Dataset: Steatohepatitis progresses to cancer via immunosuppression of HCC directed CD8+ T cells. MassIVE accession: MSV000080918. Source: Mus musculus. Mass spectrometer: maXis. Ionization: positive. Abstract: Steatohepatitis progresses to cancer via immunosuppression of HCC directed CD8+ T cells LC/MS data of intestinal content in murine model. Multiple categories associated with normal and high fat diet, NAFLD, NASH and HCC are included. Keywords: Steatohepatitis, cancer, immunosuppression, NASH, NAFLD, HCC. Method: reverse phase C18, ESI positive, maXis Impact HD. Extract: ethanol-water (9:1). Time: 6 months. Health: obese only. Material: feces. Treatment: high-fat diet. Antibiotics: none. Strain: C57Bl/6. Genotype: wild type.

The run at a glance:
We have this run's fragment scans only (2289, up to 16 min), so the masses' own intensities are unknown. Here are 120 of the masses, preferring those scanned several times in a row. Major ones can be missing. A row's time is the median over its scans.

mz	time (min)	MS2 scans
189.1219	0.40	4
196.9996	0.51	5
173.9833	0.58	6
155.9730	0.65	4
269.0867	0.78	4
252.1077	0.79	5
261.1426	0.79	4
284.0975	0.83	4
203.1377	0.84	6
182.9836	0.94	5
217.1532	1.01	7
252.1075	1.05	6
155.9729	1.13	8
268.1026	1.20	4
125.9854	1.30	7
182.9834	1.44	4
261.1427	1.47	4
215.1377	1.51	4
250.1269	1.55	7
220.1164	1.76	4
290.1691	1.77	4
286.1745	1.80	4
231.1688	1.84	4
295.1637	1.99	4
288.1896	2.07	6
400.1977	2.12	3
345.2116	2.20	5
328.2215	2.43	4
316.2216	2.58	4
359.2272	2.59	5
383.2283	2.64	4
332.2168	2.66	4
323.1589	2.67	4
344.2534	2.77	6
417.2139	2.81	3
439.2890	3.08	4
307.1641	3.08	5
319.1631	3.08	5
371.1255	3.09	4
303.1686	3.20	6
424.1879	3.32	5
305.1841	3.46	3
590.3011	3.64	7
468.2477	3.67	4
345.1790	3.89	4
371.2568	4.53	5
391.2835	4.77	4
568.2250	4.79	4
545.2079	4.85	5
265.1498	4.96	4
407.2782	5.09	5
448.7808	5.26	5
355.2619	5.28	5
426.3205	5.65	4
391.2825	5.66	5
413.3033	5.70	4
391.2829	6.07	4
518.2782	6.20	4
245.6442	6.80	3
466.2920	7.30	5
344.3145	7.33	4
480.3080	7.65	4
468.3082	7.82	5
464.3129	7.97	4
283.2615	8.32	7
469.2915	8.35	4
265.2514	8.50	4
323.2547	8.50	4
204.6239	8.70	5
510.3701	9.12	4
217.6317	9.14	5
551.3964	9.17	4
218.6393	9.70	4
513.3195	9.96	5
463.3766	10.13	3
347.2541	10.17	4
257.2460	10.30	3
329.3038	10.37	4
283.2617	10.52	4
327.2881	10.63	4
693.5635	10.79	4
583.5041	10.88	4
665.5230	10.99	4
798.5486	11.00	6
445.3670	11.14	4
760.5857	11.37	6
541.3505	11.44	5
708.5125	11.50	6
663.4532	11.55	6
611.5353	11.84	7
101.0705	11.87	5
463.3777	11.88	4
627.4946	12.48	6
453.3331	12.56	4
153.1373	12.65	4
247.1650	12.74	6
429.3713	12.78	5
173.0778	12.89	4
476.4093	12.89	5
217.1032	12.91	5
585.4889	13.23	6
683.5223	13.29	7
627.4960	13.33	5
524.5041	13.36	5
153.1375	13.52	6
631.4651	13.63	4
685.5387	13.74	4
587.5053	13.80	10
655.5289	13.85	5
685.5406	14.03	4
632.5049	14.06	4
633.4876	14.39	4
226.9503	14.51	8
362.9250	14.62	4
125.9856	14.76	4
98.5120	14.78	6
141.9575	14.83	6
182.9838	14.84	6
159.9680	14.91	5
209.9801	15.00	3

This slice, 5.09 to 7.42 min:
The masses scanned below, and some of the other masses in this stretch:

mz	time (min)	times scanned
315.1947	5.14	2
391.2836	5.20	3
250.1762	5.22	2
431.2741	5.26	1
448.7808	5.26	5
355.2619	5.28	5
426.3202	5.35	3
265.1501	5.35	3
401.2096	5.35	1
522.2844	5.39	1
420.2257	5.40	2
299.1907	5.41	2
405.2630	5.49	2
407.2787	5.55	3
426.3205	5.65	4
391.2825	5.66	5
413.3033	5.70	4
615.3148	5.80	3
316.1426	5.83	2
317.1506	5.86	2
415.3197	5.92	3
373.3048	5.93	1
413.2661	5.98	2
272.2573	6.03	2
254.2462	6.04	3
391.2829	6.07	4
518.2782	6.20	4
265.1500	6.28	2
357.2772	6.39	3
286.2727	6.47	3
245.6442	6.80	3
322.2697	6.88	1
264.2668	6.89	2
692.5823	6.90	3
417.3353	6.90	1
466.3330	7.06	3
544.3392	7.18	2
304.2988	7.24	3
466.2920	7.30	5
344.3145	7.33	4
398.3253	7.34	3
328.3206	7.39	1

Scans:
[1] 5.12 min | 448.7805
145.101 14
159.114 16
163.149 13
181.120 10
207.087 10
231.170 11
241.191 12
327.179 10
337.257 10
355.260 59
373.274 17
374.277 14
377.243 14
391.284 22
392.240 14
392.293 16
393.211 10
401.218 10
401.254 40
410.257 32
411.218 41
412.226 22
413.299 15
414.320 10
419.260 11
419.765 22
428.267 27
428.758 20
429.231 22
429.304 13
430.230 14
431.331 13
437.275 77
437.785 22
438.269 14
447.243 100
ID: Small ions: 145.101 C11H13+.

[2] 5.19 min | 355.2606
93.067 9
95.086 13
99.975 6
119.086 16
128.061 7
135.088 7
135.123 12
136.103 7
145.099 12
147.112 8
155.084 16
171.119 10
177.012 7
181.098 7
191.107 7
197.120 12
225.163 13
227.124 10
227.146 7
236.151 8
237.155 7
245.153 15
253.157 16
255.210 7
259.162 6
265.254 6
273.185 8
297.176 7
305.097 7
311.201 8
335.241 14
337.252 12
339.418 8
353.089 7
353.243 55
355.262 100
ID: Ion formula C24H35O2+; adduct and structure open. A better scan would help confirm this.

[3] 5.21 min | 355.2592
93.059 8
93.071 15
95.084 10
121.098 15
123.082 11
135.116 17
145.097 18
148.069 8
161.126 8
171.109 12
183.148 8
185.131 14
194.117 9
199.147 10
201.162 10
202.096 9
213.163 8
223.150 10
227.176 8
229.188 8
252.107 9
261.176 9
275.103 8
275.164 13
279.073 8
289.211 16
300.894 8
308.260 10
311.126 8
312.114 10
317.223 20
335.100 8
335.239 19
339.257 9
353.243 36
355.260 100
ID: Ion formula C24H35O2+; adduct and structure open. A better scan would help confirm this.

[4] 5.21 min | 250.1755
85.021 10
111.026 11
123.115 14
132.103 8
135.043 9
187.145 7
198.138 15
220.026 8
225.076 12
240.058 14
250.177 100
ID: Best ion formula, uncertain: C13H25NNaO2+. Another ion of the same compound would help confirm this.

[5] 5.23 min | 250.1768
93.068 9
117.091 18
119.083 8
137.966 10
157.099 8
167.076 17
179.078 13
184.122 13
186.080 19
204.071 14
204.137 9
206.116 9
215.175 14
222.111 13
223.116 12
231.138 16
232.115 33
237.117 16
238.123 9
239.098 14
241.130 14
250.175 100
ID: Best ion formula, uncertain: C13H25NNaO2+. Another ion of the same compound would help confirm this.

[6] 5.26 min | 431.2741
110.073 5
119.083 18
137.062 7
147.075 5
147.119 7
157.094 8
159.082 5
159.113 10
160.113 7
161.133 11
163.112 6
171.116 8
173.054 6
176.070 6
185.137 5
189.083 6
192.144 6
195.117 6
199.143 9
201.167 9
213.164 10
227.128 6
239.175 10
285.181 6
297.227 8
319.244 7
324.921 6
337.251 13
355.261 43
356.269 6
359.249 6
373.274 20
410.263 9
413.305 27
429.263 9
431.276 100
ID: Small ions: 173.054 C6H9N2O4+, 171.116 C13H15+.

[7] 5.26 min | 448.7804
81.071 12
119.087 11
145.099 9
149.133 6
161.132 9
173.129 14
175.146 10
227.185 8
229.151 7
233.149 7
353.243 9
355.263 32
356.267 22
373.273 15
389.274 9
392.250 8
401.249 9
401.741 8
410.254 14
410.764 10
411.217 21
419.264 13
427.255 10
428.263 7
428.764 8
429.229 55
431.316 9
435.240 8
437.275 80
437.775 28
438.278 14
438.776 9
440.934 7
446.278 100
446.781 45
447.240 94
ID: Small ions: 161.132 C12H17+, 149.133 C11H17+.

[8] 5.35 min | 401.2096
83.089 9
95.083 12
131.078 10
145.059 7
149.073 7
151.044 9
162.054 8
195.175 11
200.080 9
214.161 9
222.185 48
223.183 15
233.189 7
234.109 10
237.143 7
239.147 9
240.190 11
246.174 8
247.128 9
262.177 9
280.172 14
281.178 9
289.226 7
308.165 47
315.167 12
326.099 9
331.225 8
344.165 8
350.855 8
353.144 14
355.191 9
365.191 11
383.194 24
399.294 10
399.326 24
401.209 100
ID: Likely formula C19H32N2O5S ([M+H]+, ion C19H33N2O5S+). A better scan would help confirm this. Confidence 0.75.
Peak assignments:
- 145.059 = C5H9N2O3+
- 149.073 = C5H13N2OS+
- 162.054 = C9H8NO2+
- 195.175 = C13H23O+
- 214.161 = C12H24NS+
- 222.185 = C14H24NO+
- 233.189 = C16H25O+
- 237.143 = C9H21N2O5+
- 239.147 = C14H23OS+
- 247.128 = C10H19N2O5+
- 262.177 = C16H24NO2+
- 280.172 = C16H26NOS+
- 281.178 = C13H29O4S+
- 289.226 = C18H29N2O+
- 308.165 = C17H26NO2S+ (C2H7NO3 lost)
- 315.167 = C18H23N2O3+
- 365.191 = C19H29N2O3S+ (2 H2O lost)
- 383.194 = C19H31N2O4S+ (H2O lost)
- 401.209 = precursor

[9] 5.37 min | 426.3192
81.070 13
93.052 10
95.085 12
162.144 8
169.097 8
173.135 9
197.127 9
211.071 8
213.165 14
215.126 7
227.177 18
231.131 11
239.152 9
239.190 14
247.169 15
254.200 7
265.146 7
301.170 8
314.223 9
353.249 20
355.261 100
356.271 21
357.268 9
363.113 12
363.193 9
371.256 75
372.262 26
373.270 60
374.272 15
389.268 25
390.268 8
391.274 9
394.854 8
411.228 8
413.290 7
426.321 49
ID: [M+NH4]+ of C24H40O5; a weak lead is cholic acid, CC(CCC(=O)O)C1CCC2C3C(O)CC4CC(O)CCC4(C)C3CC(O)C12C or something close to it. Confidence 0.56. Likely class: Steroids and steroid derivatives.
Chance of each structure for C24H40O5 [M+NH4]+:
- cholic acid, CC(CCC(=O)O)C1CCC2C3C(O)CC4CC(O)CCC4(C)C3CC(O)C12C: 10%
- 1,3,12-Trihydroxycholan-24-oic acid, CC(CCC(=O)O)C1CCC2C3CCC4CC(O)CC(O)C4(C)C3CC(O)C12C: 6%
- 1beta,3alpha,7alpha-Trihydroxy-5beta-cholan-24-oic Acid, CC(CCC(=O)O)C1CCC2C3C(O)CC4CC(O)CC(O)C4(C)C3CCC12C: 5%
- avicholic acid, CC(CCC(=O)O)C1C(O)CC2C3C(O)CC4CC(O)CCC4(C)C3CCC21C: 4%
- something else: 75%
Peak assignments:
- 81.070 = C6H9+
- 95.085 = C7H11+
- 215.126 = C11H19O4+
- 227.177 = C17H23+
- 355.261 = C24H35O2+
- 373.270 = C24H37O3+ (2 H2O + NH3 lost)
- 426.321 = precursor

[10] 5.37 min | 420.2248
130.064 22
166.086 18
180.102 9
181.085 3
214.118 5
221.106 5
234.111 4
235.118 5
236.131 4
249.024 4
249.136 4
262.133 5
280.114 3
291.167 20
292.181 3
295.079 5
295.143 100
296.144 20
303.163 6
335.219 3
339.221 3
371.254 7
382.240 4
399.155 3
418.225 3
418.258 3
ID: Best ion formula, uncertain: C25H30N3O3+. Confidence 0.82.
Peak assignments:
- 130.064 = C9H8N+
- 166.086 = C9H12NO2+
- 180.102 = C10H14NO2+
- 214.118 = C9H16N3O3+
- 221.106 = C15H13N2+
- 249.136 = C17H17N2+
- 262.133 = C17H16N3+
- 291.167 = C16H23N2O3+
- 295.143 = C18H19N2O2+

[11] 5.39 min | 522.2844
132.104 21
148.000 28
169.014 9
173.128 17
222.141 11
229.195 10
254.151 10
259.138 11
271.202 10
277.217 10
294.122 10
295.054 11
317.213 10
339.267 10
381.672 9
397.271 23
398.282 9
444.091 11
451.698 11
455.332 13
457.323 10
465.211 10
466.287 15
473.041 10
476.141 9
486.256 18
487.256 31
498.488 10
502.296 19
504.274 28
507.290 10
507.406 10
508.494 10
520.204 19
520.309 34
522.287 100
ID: Best ion formula, uncertain: C26H45NNaO6S+.

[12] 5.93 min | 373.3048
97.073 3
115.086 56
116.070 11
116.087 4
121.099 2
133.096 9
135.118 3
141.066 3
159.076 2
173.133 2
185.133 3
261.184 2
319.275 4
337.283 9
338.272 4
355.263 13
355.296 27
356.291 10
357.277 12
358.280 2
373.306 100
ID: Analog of (3-hydroxypentadecanoyl)lysine (CCCCCCCCCCCCC(O)CC(=O)NC(CCCCN)C(=O)O); mass difference -14.0157, -CH2. Likely C20H40N2O4, observed as [M+H]+. The scaffold is a hypothesis.
Peak assignments:
- 115.086 = C5H11N2O+
- 116.070 = C5H10NO2+
- 121.099 = C9H13+
- 133.096 = C5H13N2O2+
- 141.066 = C6H9N2O2+
- 159.076 = C6H11N2O3+
- 319.275 = C20H35N2O+ (3 H2O lost)
- 337.283 = C20H37N2O2+ (2 H2O lost)
- 355.296 = C20H39N2O3+ (H2O lost)
- 373.306 = precursor

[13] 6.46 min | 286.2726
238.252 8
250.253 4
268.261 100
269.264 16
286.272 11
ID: Ion formula C17H36NO2+; adduct and structure open. Confidence 1.00.
Peak assignments:
- 238.252 = C16H32N+ (CH4O2 lost)
- 250.253 = C17H32N+ (2 H2O lost)
- 268.261 = C17H34NO+ (H2O lost)
- 286.272 = precursor

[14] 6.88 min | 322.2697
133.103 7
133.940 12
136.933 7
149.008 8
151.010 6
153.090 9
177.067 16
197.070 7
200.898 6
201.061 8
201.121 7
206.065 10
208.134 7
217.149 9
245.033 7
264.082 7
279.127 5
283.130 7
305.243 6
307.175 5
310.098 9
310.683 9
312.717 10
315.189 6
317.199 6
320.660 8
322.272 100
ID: Ion formula C18H37NNaO2+; adduct and structure open. Another ion of the same compound would help confirm this.

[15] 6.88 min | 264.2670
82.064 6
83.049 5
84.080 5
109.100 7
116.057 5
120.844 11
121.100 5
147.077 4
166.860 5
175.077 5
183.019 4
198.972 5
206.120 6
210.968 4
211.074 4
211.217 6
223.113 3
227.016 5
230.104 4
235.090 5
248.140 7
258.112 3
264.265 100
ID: Best ion formula, uncertain: C18H34N+. Another ion of the same compound would help confirm this.

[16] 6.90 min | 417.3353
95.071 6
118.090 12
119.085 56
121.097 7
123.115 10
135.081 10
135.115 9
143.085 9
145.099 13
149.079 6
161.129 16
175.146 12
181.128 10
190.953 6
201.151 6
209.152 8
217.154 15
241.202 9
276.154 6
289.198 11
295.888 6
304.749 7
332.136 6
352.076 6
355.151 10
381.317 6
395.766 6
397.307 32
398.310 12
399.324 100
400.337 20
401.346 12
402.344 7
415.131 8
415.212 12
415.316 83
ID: Ion formula C27H45O3+; adduct and structure open.

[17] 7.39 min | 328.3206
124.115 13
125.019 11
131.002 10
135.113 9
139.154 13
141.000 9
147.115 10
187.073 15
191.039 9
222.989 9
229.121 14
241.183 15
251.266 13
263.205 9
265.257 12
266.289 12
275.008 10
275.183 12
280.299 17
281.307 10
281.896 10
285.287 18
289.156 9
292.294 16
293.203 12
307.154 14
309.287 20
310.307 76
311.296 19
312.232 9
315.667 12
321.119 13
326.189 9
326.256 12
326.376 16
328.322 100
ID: Ion formula C20H42NO2+; adduct and structure open. Much of the strong signal is not assigned to this ion.

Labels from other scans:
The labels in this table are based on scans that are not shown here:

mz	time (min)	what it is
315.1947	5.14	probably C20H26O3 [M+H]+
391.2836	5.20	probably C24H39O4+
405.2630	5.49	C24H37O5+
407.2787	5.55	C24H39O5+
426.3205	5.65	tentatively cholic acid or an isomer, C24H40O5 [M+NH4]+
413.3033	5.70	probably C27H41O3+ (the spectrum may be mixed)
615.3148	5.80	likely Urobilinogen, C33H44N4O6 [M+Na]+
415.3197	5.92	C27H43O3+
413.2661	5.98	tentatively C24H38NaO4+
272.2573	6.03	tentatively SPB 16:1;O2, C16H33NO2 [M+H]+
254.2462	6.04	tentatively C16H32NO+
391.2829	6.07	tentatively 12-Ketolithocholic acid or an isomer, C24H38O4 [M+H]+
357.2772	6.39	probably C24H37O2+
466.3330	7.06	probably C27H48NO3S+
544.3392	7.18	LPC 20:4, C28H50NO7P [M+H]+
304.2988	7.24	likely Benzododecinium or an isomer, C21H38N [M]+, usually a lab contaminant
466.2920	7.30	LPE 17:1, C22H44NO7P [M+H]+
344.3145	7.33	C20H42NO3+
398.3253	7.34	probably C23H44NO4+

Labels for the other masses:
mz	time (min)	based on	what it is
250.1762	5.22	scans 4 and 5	tentatively C13H25NNaO2+
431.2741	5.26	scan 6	no label
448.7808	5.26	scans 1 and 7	no label
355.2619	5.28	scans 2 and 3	probably C24H35O2+
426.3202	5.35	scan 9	tentatively cholic acid or an isomer, C24H40O5 [M+NH4]+
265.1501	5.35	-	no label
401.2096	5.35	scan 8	probably C19H32N2O5S [M+H]+
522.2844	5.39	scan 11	tentatively C26H45NNaO6S+
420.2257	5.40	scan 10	tentatively C25H30N3O3+
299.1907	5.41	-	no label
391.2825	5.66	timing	probably [M+H-H2O]+ of the molecule that gives 426.3205 (tentatively cholic acid or an isomer)
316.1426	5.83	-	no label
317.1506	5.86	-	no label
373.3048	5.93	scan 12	probably C20H40N2O4 [M+H]+
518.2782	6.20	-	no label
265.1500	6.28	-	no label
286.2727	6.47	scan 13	C17H36NO2+
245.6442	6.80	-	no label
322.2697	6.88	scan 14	probably C18H37NNaO2+
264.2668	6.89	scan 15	tentatively C18H34N+
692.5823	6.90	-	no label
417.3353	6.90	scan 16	probably C27H45O3+
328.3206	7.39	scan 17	probably C20H42NO2+ (the spectrum may be mixed)

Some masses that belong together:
- At 5.65 min, 2 masses probably come from one molecule, tentatively cholic acid or an isomer (C24H40O5): 426.3205 [M+NH4]+ and 391.2825 [M+H-H2O]+.